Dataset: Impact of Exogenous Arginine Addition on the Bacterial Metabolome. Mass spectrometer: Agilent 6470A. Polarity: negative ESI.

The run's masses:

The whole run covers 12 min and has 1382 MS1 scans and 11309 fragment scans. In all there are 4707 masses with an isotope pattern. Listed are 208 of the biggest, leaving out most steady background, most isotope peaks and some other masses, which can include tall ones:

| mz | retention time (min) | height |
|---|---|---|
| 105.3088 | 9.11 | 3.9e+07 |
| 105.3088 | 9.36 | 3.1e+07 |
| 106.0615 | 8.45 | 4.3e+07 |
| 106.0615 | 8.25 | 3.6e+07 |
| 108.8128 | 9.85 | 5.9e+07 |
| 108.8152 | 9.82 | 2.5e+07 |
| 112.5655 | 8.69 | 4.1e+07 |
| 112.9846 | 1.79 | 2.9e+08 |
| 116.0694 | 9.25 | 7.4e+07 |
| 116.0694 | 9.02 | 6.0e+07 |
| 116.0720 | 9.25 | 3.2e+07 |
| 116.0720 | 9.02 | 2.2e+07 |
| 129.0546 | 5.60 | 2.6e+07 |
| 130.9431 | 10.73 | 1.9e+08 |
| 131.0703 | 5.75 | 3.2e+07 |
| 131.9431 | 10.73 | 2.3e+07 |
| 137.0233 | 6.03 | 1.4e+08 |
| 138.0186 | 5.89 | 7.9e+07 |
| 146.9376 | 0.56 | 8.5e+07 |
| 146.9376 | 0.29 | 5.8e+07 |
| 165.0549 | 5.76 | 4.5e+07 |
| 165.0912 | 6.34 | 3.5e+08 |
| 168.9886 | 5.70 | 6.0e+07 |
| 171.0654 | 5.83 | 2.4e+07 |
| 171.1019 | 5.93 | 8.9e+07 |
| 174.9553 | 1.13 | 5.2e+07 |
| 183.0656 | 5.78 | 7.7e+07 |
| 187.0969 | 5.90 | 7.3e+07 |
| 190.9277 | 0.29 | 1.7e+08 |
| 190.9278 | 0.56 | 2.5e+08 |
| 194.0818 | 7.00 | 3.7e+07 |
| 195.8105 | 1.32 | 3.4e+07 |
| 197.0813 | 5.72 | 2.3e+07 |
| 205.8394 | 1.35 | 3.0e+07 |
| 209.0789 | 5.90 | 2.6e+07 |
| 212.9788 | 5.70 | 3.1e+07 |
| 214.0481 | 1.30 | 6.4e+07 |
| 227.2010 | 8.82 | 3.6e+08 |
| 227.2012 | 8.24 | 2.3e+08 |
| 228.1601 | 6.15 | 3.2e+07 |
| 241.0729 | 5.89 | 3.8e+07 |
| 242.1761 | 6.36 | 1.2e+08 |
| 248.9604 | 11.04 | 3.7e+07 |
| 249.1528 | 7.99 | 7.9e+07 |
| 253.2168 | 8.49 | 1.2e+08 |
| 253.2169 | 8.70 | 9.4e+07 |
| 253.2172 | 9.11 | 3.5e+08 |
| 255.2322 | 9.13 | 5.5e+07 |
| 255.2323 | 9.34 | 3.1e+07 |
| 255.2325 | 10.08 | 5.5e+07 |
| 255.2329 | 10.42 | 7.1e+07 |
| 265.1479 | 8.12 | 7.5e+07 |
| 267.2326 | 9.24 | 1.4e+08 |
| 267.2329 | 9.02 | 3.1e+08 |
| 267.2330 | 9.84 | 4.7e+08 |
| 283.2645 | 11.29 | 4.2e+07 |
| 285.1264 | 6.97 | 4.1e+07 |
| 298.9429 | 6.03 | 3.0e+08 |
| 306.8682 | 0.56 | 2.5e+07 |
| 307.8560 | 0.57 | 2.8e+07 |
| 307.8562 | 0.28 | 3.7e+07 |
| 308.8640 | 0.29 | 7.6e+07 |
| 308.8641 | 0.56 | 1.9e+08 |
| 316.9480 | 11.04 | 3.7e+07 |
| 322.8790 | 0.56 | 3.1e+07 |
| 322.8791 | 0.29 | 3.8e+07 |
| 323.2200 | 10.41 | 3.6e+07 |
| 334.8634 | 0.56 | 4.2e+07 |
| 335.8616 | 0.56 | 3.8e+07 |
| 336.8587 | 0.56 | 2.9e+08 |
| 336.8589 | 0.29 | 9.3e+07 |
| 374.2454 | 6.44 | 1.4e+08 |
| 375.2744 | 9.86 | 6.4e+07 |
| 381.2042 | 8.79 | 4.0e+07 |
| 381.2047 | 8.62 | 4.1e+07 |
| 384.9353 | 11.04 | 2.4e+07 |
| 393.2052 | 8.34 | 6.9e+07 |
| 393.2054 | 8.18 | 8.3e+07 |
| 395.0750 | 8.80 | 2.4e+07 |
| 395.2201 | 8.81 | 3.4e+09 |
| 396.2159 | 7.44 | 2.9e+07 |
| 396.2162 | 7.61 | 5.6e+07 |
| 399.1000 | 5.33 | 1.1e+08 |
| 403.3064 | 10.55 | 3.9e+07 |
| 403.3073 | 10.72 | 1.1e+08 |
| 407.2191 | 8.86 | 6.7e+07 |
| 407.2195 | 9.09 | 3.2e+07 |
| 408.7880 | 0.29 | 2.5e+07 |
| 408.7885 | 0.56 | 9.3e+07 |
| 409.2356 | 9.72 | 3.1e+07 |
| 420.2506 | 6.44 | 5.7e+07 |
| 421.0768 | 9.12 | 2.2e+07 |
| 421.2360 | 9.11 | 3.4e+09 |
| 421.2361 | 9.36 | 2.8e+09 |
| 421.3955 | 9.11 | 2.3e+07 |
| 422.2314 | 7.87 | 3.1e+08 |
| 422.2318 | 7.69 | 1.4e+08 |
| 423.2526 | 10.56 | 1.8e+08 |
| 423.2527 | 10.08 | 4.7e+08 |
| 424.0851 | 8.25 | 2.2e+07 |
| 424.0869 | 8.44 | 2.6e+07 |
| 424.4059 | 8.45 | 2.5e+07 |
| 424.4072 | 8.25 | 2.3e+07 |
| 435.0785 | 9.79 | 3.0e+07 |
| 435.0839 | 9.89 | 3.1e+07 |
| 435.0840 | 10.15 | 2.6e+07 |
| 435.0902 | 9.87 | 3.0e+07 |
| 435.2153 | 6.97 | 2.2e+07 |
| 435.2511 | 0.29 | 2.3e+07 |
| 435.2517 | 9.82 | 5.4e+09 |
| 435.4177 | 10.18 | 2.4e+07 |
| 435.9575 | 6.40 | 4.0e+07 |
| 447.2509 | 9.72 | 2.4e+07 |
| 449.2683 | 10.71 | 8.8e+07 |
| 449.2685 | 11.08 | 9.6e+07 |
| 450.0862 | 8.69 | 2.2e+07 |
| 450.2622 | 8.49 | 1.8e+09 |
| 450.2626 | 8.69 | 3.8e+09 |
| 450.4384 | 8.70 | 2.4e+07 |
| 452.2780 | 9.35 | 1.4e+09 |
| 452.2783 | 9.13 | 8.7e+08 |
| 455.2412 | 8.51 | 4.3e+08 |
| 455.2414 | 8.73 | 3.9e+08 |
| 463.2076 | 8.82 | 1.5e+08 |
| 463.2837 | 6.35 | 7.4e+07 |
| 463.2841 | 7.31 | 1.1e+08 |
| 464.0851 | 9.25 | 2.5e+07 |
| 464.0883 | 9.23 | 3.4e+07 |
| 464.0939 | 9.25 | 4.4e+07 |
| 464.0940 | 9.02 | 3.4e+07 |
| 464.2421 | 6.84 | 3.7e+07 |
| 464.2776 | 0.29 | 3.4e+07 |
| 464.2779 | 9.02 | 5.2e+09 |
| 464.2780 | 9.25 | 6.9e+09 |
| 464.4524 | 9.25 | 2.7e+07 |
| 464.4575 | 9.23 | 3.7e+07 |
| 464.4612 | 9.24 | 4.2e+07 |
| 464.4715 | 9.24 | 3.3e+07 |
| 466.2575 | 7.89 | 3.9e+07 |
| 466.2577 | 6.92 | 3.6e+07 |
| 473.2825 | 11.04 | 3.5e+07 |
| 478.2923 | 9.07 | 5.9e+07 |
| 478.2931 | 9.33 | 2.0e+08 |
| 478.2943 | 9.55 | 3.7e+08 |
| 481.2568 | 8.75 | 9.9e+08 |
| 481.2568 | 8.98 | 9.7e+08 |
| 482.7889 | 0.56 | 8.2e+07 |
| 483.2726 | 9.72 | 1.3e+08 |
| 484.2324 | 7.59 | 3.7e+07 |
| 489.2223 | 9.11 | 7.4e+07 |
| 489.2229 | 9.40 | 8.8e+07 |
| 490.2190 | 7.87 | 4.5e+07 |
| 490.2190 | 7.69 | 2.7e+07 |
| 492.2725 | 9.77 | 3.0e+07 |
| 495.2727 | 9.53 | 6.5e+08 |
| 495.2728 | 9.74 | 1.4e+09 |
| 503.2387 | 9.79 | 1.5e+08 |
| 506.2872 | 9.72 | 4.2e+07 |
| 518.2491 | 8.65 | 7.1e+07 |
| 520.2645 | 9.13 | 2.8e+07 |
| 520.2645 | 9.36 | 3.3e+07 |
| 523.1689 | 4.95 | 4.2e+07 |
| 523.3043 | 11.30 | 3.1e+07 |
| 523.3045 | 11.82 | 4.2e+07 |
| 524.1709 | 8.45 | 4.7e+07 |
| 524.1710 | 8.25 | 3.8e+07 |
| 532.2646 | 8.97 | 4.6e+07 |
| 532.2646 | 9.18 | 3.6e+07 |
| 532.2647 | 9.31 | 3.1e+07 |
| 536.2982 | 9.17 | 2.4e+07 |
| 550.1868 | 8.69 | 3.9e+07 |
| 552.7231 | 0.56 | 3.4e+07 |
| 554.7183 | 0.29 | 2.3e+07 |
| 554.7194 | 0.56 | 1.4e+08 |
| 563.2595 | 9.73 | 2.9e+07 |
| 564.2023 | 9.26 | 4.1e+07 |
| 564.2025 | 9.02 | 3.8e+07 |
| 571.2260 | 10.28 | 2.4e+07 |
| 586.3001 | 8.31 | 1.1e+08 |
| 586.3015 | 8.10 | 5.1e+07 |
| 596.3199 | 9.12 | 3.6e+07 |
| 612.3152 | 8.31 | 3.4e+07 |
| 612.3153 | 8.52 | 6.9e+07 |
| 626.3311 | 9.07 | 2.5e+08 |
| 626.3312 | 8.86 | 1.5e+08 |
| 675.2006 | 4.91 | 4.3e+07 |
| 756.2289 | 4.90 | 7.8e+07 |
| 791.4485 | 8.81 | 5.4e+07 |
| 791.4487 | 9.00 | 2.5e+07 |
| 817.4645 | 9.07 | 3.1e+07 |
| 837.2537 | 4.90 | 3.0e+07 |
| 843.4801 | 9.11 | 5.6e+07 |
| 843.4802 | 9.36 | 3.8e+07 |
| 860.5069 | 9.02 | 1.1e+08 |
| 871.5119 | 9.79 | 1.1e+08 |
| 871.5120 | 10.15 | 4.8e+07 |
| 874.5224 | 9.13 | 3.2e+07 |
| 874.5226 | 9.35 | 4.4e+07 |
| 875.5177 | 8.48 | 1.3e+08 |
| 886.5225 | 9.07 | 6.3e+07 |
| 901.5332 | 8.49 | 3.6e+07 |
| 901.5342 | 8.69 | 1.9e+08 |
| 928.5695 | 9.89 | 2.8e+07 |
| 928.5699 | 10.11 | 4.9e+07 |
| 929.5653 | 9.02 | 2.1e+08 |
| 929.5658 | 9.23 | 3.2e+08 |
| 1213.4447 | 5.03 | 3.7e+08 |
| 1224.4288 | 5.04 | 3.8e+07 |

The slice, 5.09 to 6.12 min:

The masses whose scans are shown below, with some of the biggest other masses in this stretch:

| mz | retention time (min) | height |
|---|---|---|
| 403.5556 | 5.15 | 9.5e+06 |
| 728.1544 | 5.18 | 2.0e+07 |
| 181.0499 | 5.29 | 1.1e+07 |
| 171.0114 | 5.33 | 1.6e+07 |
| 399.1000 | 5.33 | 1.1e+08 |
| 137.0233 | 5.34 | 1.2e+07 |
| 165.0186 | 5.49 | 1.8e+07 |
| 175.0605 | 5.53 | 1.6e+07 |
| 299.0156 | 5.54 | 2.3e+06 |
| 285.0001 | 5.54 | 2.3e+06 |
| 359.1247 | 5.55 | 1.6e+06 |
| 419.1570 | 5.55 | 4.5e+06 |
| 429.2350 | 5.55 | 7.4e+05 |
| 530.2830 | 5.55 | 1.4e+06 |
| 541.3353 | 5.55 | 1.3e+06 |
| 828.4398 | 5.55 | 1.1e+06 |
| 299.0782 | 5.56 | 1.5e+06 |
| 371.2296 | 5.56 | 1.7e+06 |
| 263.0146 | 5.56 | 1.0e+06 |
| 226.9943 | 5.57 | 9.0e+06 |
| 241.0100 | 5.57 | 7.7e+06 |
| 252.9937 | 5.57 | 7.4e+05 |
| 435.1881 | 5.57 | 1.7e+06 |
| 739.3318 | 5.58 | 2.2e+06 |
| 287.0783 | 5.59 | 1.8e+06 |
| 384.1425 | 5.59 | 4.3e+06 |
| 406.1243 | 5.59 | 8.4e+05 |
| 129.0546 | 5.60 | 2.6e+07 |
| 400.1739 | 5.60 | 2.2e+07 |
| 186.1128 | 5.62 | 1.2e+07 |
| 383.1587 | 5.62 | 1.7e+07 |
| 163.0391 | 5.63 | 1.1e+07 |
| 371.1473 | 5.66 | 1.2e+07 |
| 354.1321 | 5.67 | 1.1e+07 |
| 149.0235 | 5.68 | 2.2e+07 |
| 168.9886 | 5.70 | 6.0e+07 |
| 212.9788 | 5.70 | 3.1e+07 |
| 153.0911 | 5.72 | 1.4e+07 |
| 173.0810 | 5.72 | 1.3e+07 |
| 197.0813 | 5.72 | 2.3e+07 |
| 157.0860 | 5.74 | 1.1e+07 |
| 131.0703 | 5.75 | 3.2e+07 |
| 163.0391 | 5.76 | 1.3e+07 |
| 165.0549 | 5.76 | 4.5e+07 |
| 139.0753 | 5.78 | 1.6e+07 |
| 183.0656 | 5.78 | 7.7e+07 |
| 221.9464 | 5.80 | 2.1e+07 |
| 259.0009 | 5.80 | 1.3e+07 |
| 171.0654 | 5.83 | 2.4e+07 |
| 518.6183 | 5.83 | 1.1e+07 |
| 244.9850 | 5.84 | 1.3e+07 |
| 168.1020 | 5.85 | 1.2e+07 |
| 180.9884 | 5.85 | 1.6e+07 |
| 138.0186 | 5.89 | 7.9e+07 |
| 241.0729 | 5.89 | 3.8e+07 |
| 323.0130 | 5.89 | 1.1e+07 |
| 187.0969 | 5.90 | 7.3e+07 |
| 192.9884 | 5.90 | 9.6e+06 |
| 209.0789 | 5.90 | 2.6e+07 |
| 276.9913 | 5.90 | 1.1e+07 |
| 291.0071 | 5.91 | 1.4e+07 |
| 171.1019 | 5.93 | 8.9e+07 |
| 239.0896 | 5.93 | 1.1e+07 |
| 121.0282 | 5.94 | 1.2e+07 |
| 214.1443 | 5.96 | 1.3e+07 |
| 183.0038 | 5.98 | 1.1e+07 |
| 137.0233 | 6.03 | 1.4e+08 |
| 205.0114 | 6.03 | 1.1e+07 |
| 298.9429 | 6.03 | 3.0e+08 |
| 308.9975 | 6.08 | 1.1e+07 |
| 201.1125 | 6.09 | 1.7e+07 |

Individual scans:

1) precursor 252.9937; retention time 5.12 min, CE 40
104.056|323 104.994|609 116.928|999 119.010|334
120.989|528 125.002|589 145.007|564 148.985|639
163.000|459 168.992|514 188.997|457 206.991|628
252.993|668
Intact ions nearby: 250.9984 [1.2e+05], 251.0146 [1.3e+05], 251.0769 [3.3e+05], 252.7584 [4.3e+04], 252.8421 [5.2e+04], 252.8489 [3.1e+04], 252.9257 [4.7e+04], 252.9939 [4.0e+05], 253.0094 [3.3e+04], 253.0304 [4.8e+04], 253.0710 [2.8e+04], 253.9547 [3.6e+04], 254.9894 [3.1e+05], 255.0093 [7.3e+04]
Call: Ion formula probably C6H3F6O4-.
Annotated peaks:
104.994 = C4F3- loss of C2H3F3O4
119.010 = C5H2F3- loss of CHF3O4
120.989 = C4F3O- loss of C2H3F3O3
145.007 = C4H2F5- loss of C2HFO4
163.000 = C6H2F3O2-
188.997 = C5H2F5O2- loss of CHFO2
252.993 = C6H3F6O4- (precursor)

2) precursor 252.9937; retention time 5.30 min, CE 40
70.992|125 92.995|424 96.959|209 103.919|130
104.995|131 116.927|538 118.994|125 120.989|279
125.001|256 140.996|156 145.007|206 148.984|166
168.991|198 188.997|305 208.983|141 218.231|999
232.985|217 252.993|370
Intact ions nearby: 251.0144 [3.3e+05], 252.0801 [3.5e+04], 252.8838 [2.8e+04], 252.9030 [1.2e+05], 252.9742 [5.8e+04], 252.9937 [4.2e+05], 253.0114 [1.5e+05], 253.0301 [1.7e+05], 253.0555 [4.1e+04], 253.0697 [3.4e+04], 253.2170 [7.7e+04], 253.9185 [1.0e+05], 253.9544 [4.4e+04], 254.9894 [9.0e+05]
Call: Composition C6H3F6O4-; not identified further. The spectrum may be mixed.

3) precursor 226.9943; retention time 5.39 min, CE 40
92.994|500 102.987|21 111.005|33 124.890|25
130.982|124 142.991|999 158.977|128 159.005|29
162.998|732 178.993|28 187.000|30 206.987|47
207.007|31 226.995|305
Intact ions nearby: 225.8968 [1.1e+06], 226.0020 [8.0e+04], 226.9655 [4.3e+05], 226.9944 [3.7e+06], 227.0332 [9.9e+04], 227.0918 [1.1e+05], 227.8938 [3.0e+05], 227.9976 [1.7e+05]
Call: Composition C5H2F7O2-; not identified further.
Annotated peaks:
92.994 = C3F3- loss of C2H2F4O2
142.991 = C4F5- loss of CH2F2O2
162.998 = C4HF6- loss of CHFO2
206.987 = C5HF6O2- loss of HF
226.995 = C5H2F7O2- (precursor)

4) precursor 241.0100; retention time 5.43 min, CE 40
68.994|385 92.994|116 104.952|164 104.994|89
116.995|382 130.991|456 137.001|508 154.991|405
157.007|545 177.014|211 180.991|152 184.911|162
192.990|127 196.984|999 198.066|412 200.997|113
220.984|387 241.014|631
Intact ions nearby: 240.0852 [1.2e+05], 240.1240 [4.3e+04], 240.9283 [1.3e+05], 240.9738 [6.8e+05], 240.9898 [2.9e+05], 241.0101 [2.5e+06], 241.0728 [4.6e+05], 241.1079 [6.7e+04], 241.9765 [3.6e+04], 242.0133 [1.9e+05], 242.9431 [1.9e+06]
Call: Ion formula probably C6H4F7O2-.
Annotated peaks:
68.994 = CF3- loss of C5H4F4O2
92.994 = C3F3- loss of C3H4F4O2
104.994 = C4F3-
116.995 = C5F3-
137.001 = C5HF4-
154.991 = C5F5-
157.007 = C5H2F5- loss of CH2F2O2
177.014 = C5H3F6- loss of CHFO2
192.990 = C5F7- loss of CH4O2
196.984 = C4F7O- loss of C2H4O

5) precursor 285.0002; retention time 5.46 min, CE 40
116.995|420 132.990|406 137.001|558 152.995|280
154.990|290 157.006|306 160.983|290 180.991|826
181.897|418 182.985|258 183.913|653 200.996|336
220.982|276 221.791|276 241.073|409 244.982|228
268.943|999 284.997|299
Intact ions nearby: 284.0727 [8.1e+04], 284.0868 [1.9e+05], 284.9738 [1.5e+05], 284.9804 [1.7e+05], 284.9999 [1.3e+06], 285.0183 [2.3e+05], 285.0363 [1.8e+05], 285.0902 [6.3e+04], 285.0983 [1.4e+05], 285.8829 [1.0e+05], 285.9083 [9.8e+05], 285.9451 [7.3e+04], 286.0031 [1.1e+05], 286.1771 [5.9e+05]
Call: Composition C7H4F7O4-; not identified further. This scan alone may not settle the call.

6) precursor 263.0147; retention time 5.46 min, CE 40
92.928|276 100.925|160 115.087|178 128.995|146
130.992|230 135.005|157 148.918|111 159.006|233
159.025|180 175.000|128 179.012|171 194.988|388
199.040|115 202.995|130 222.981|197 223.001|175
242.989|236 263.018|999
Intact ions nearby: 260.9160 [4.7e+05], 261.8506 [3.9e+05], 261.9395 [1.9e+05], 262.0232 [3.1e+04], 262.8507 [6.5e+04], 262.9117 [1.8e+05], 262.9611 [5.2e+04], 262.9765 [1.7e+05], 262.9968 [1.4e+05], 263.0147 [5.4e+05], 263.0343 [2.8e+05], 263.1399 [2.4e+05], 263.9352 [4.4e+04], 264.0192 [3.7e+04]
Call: Ion formula probably C10H6F3O5-. Another ion of the same compound would help confirm this. The spectrum may be mixed.

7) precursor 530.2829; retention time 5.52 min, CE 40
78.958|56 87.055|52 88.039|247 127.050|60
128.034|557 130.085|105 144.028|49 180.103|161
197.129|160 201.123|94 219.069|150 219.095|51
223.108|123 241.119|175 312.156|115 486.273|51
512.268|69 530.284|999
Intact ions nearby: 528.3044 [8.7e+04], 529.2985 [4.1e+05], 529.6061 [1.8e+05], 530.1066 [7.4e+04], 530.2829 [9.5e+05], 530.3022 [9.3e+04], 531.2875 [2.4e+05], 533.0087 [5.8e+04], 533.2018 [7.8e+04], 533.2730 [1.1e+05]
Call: Ion C23H40N5O9-, likely [M-H]- of C23H41N5O9; structure open.
Annotated peaks:
88.039 = C3H6NO2-
128.034 = C5H6NO3-
180.103 = C10H14NO2-
197.129 = C10H17N2O2-
201.123 = C9H17N2O3-
219.069 = C15H9NO-•
223.108 = C11H15N2O3-
241.119 = C11H17N2O4-
512.268 = C23H38N5O8- loss of H2O
530.284 = C23H40N5O9- (precursor)

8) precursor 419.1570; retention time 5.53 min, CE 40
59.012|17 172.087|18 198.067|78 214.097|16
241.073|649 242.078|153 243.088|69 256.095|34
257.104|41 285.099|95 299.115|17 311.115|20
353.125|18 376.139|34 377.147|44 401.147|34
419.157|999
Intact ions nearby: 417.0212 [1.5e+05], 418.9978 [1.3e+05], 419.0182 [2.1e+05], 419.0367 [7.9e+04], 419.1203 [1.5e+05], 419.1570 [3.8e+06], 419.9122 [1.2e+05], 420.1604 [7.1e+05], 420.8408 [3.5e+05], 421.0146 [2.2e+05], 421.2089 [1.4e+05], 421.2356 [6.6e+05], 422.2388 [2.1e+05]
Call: Ion C19H23N4O7-, likely [M-H]- of C19H24N4O7; structure open. Likely class: Pteridines and derivatives.
Annotated peaks:
198.067 = C11H8N3O-
243.088 = C12H11N4O2- loss of C7H12O5
257.104 = C13H13N4O2- loss of C6H10O5
377.147 = C17H21N4O6- loss of C2H2O
401.147 = C19H21N4O6- loss of H2O
419.157 = C19H23N4O7- (precursor)
Structure candidates for C19H24N4O7 [M-H]-, most likely first:
11% CC(=O)N1c2cc(C)c(C)cc2N(CC(O)C(O)C(O)CO)c2[nH]c(=O)[nH]c(=O)c21 (in silico)
3% Cc1cc2nc3c(=O)n(C(C)O)c(=O)nc-3n(CC(O)C(O)C(O)CO)c2cc1C
86% something else

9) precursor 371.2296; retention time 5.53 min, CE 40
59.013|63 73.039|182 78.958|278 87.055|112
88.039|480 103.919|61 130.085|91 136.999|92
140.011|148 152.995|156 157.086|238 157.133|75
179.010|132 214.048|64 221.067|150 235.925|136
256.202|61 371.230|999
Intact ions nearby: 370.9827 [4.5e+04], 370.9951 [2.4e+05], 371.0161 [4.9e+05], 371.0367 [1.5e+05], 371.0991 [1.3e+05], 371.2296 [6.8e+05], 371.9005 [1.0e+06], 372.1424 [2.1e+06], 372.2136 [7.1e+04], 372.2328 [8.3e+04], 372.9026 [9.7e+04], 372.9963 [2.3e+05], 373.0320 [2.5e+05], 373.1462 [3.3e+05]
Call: Ion C17H31N4O5-, likely [M-H]- of C17H32N4O5; structure open. Likely class: Polypeptides. This scan alone may not settle the call. The spectrum may be mixed.
Annotated peaks:
73.039 = C2H5N2O-
87.055 = C3H7N2O-
88.039 = C3H6NO2-
140.011 = C6H4O4-•
157.086 = C8H13O3-
157.133 = C8H17N2O-
214.048 = C7H8N3O5- loss of C10H23N
256.202 = C13H26N3O2- loss of C4H5NO3
371.230 = C17H31N4O5- (precursor)
Structure candidates for C17H32N4O5 [M-H]-, most likely first:
10% CC(C)C(N)C(=O)NCC(=O)NC(C(=O)NC(C(=O)O)C(C)C)C(C)C (in silico)
90% something else

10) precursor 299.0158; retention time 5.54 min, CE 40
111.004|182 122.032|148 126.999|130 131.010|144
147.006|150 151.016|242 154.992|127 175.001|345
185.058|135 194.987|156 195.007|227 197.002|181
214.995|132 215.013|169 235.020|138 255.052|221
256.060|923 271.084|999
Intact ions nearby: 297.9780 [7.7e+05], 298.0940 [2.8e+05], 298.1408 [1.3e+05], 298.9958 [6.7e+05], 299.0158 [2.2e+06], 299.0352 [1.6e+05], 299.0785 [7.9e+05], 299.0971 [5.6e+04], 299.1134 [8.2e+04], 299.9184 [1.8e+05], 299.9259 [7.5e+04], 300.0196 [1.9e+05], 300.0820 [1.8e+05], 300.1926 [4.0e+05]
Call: Composition C8H6F7O4-; not identified further. This scan alone may not settle the call.

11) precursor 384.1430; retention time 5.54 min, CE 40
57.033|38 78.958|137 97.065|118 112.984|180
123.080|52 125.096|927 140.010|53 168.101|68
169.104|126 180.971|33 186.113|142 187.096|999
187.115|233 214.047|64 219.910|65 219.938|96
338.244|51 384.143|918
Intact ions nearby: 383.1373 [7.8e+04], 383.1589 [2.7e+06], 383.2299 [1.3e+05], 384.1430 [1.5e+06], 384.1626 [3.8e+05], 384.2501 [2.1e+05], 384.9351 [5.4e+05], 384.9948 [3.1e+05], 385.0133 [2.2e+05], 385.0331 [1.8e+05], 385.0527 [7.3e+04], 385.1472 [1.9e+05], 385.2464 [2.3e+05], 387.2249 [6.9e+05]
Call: Tentatively the lipid LPE 9:1;O2 (C14H28NO9P, [M-H]-).
Annotated peaks:
78.958 = O3P-
97.065 = C6H9O-
123.080 = C8H11O-
125.096 = C8H13O-
140.010 = C2H7NO4P-
186.113 = C9H16NO3- loss of C5H11O6P
187.096 = C9H15O4- loss of C5H12NO5P
214.047 = C5H13NO6P- loss of C9H14O3
384.143 = C14H27NO9P- (precursor)

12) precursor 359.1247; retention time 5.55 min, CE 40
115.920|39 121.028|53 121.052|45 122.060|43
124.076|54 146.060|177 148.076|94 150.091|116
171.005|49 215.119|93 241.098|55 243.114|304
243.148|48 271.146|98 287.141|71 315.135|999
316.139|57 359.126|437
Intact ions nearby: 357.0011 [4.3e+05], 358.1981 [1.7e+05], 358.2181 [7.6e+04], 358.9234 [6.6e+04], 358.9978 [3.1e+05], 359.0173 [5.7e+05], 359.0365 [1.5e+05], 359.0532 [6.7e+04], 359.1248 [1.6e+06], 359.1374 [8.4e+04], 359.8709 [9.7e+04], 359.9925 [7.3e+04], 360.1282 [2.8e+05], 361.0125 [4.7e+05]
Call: Ion C18H19N2O6-, likely [M-H]- of C18H20N2O6; structure open. Likely class: Tetrapyrroles and derivatives.
Annotated peaks:
121.028 = C7H5O2-
122.060 = C7H8NO-
124.076 = C7H10NO-
146.060 = C9H8NO-
148.076 = C9H10NO-
150.091 = C9H12NO-
171.005 = C5H3N2O5- loss of C13H16O
215.119 = C13H15N2O- loss of C5H4O5
241.098 = C14H13N2O2- loss of C4H6O4
243.114 = C14H15N2O2- loss of C4H4O4
243.148 = C15H19N2O- loss of C3O5
287.141 = C16H19N2O3- loss of C2O3
315.135 = C17H19N2O4- loss of CO2
359.126 = C18H19N2O6- (precursor)
Structure candidates for C18H20N2O6 [M-H]-, most likely first:
12% CC1=C(CCC(=O)O)C(=Cc2[nH]c(C=O)c(C)c2CCC(=O)O)NC1=O (in silico)
88% something else

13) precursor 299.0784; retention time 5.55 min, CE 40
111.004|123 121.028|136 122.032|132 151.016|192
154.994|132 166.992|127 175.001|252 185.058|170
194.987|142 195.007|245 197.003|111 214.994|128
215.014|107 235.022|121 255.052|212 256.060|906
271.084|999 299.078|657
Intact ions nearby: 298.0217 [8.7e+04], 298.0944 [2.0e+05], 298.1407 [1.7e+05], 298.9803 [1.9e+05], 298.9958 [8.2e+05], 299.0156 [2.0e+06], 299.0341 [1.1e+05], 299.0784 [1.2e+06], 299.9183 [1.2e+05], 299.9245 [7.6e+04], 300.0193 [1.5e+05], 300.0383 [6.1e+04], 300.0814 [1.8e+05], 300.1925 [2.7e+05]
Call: Ion C14H11N4O4-, likely [M-H]- of C14H12N4O4; structure open. The spectrum may be mixed.

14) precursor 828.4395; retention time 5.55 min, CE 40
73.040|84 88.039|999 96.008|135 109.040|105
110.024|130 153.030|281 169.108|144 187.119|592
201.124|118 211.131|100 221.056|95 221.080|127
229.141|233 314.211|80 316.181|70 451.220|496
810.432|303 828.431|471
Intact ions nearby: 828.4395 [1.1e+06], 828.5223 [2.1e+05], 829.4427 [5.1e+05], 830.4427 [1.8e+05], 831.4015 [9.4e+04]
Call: No formula scored well. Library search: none.

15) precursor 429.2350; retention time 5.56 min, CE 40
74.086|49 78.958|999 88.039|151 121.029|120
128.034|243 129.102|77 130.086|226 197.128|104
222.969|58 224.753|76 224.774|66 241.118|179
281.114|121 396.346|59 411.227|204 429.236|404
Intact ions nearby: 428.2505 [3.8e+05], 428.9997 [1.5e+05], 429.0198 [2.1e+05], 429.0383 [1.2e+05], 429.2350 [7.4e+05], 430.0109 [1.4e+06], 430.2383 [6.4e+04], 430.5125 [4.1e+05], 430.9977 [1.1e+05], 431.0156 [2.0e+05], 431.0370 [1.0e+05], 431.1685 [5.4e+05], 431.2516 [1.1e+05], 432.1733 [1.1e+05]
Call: Ion formula probably C19H33N4O7-. This scan alone may not settle the call.

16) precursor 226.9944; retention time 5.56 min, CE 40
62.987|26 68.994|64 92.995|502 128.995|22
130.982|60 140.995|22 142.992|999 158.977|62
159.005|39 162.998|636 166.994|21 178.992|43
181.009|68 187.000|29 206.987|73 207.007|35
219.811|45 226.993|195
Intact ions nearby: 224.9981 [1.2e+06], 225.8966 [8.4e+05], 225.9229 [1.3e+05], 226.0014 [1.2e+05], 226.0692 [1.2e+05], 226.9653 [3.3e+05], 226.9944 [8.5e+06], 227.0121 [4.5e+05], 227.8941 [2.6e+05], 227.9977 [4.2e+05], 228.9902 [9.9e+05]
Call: Composition C5H2F7O2-; not identified further.
Annotated peaks:
68.994 = CF3- loss of C4H2F4O2
92.995 = C3F3- loss of C2H2F4O2
142.992 = C4F5- loss of CH2F2O2
162.998 = C4HF6- loss of CHFO2
178.992 = C4HF6O- loss of CHFO
206.987 = C5HF6O2- loss of HF
226.993 = C5H2F7O2- (precursor)

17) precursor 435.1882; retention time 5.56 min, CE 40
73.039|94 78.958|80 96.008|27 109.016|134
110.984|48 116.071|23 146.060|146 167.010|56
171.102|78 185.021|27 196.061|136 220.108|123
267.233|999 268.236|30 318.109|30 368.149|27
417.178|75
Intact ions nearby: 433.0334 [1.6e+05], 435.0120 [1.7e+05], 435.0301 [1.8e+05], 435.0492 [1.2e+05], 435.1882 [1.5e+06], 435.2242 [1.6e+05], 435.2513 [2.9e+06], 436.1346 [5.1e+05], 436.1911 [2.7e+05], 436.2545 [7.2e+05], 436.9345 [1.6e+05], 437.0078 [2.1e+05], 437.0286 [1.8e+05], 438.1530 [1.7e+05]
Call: Ranked ion formulas (unconfirmed): C18H32N2O8P-, score 0.10. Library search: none. The spectrum may be mixed.

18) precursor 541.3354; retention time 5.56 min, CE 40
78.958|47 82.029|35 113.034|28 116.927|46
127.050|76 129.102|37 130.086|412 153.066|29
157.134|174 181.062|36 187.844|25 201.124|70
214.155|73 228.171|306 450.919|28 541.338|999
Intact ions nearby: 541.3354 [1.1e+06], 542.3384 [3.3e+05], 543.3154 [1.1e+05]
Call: Ranked ion formulas (unconfirmed): C24H49N2O11-, score 0.12. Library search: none.

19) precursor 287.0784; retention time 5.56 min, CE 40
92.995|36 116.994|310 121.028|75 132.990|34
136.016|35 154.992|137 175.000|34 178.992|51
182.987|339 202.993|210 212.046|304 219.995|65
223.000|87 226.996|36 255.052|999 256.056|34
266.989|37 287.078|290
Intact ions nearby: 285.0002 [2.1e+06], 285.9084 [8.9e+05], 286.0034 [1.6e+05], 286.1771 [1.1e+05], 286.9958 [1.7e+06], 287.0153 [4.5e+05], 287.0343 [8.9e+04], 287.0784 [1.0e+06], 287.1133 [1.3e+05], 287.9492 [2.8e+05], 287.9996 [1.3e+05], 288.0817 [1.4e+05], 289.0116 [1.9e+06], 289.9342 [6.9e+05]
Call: Ion formula probably C13H11N4O4-. The spectrum may be mixed.
Annotated peaks:
116.994 = C2HN2O4- loss of C11H10N2
212.046 = C11H6N3O2- loss of C2H5NO2
255.052 = C12H7N4O3- loss of CH4O
287.078 = C13H11N4O4- (precursor)

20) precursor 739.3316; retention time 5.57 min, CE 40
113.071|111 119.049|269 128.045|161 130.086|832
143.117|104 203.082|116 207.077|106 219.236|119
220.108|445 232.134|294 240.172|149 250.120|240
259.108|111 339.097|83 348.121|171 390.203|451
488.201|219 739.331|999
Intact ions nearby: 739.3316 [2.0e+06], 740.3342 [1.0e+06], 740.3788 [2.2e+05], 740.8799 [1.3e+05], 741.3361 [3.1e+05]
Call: No formula scored well. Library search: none.

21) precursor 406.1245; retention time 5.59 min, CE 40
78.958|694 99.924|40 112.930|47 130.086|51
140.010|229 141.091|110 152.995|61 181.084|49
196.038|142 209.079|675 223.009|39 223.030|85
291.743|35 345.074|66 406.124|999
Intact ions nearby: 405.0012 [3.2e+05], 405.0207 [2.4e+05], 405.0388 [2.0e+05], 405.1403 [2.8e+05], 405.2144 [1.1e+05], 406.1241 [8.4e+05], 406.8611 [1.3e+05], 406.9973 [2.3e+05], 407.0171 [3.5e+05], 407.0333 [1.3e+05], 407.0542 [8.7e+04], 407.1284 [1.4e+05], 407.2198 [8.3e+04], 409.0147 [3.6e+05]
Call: Comes out with scan 11, and the two masses fit one molecule, C14H28NO9P, as [M-H]- there and [M+Na-2H]- here. That would make the ion C14H26NNaO9P-.
Annotated peaks:
78.958 = O3P-
130.086 = C6H12NO2-
141.091 = C8H13O2-
181.084 = C8H14NaO3-
209.079 = C9H14NaO4- loss of C5H12NO5P
406.124 = C14H26NNaO9P- (precursor)

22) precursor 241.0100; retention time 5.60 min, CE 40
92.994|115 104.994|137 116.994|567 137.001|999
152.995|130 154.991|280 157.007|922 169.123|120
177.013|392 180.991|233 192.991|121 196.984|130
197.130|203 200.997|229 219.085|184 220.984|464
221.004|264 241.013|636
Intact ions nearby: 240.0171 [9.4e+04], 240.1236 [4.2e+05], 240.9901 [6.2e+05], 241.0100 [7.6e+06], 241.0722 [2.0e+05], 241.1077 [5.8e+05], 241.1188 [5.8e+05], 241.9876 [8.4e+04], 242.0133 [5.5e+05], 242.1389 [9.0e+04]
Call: Mass differences fit HF to 221.004. No formula scored well. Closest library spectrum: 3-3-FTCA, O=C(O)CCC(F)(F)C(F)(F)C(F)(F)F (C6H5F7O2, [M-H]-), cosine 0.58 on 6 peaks; too weak to name it.

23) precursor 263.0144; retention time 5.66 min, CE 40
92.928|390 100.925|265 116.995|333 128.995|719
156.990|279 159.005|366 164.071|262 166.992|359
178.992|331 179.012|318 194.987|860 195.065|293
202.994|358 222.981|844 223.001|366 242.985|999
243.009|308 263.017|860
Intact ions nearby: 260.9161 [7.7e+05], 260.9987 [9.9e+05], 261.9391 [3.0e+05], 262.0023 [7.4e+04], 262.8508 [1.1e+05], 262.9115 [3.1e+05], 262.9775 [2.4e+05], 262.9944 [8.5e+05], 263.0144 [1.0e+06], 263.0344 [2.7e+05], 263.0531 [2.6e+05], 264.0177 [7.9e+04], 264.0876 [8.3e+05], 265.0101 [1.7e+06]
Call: Mass differences fit HF to 243.009, C2H4O2 to 202.994. No formula scored well. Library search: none. The spectrum may be mixed.

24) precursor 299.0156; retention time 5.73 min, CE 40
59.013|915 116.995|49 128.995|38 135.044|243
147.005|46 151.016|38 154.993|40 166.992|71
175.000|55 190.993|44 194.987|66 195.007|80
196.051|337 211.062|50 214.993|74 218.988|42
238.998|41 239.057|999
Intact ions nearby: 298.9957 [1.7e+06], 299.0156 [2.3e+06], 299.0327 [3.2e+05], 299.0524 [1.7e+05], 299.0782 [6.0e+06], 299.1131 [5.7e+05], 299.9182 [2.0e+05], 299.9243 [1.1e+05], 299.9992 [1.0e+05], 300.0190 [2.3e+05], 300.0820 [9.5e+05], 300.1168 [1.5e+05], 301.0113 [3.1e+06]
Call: Composition C8H6F7O4-; not identified further. Another ion of the same compound would help confirm this. The spectrum may be mixed.

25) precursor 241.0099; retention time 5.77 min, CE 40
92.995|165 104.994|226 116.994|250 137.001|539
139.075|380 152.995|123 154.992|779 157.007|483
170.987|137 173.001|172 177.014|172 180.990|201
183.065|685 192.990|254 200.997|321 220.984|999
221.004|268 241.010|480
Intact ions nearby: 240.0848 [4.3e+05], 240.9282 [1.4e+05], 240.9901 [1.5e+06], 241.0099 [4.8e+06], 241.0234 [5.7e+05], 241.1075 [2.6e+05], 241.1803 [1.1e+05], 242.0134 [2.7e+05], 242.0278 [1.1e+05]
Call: Composition C6H4F7O2-; not identified further.
Annotated peaks:
92.995 = C3F3- loss of C3H4F4O2
104.994 = C4F3-
116.994 = C5F3-
137.001 = C5HF4-
152.995 = C5HF4O-
154.992 = C5F5-
157.007 = C5H2F5- loss of CH2F2O2
177.014 = C5H3F6- loss of CHFO2
192.990 = C5F7- loss of CH4O2
221.004 = C6H3F6O2- loss of HF
241.010 = C6H4F7O2- (precursor)

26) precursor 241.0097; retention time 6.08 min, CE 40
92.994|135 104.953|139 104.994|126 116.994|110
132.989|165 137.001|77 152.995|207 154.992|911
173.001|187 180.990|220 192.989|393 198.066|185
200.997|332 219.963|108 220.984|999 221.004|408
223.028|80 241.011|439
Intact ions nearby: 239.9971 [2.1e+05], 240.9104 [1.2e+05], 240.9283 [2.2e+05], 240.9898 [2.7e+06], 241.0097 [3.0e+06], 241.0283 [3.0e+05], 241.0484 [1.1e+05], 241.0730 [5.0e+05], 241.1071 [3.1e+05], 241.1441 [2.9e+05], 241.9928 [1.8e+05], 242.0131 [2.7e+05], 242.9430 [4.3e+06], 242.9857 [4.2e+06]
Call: Composition C6H4F7O2-; not identified further. The spectrum may be mixed.

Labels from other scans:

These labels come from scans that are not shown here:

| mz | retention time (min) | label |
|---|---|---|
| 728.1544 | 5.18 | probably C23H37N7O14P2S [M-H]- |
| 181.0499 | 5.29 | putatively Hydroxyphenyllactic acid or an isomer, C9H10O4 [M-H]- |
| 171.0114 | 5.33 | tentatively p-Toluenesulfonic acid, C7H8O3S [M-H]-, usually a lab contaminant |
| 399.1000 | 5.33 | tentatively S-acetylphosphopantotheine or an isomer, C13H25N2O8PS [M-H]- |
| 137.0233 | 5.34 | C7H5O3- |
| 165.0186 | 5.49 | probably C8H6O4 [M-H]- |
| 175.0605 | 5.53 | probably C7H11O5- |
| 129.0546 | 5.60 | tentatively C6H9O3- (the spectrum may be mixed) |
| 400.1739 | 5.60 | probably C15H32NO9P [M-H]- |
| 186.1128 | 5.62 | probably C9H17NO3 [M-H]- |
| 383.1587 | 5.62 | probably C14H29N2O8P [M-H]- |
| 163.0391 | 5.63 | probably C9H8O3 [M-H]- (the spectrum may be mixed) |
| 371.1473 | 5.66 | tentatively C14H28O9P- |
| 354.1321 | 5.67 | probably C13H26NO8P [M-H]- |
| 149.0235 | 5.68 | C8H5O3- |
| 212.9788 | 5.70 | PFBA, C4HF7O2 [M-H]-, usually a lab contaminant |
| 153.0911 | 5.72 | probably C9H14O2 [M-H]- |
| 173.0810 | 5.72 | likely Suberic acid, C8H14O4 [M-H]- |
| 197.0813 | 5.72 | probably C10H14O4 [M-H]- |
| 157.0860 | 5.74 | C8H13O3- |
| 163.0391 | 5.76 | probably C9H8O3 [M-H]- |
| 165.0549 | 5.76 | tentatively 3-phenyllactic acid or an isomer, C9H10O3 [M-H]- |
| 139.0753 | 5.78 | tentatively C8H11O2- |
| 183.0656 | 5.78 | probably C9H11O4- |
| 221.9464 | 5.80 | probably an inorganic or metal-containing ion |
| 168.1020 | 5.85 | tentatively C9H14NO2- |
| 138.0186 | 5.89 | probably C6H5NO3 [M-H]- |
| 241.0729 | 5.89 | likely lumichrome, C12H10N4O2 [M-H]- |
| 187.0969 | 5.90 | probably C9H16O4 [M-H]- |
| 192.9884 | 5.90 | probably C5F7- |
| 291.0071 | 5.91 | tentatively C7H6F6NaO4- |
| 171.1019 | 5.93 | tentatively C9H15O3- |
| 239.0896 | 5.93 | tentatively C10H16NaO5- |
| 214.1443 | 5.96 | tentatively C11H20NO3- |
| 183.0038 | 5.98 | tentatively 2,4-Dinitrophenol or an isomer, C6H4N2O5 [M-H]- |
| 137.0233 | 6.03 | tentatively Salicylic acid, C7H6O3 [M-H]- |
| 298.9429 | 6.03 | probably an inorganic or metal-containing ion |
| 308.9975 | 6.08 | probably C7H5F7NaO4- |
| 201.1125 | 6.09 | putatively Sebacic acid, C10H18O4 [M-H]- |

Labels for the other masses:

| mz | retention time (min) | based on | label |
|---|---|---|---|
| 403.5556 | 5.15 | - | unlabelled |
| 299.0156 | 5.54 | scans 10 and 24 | probably C8H6F7O4- |
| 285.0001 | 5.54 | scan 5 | probably C7H4F7O4- |
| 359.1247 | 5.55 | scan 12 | probably C18H20N2O6 [M-H]- |
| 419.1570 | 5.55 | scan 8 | probably C19H24N4O7 [M-H]- |
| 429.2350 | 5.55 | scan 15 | tentatively C19H33N4O7- |
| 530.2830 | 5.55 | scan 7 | probably C23H41N5O9 [M-H]- |
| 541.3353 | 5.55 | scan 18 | unlabelled |
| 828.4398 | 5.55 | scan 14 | unlabelled |
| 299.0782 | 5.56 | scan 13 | probably C14H12N4O4 [M-H]- (the spectrum may be mixed) |
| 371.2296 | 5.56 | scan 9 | probably C17H32N4O5 [M-H]- (the spectrum may be mixed) |
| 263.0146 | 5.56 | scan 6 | tentatively C10H6F3O5- (the spectrum may be mixed) |
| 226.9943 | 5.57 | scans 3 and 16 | C5H2F7O2- |
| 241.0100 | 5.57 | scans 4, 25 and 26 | tentatively C6H4F7O2- |
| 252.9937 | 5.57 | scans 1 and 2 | tentatively C6H3F6O4- |
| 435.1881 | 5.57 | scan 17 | unlabelled |
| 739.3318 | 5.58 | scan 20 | unlabelled |
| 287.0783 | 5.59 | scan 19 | tentatively C13H11N4O4- (the spectrum may be mixed) |
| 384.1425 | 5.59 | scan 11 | tentatively LPE 9:1;O2, C14H28NO9P [M-H]- |
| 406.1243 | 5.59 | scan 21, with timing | probably [M+Na-2H]- of the molecule that gives 384.1425 (tentatively LPE 9:1;O2) |
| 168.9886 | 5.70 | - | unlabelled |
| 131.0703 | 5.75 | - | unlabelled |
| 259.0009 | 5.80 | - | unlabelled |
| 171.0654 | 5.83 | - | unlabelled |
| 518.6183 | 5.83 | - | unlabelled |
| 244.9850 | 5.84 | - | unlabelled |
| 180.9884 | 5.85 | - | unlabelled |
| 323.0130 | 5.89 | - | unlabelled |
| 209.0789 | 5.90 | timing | probably [M+Na-2H]- of the molecule that gives 187.0969 (C9H16O4) |
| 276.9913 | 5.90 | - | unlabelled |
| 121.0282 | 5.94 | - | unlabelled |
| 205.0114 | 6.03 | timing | probably [M-H+HCOONa]- of the molecule that gives 137.0233 (tentatively Salicylic acid) |

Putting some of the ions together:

- At 5.59 min, 2 masses probably come from one molecule, tentatively LPE 9:1;O2 (C14H28NO9P): 384.1425 [M-H]- and 406.1243 [M+Na-2H]-.
- At 5.90 min, 2 masses probably come from one molecule, C9H16O4: 187.0969 [M-H]- and 209.0789 [M+Na-2H]-.
- At 6.03 min, 2 masses probably come from one molecule, tentatively Salicylic acid (C7H6O3): 137.0233 [M-H]- and 205.0114 [M-H+HCOONa]-.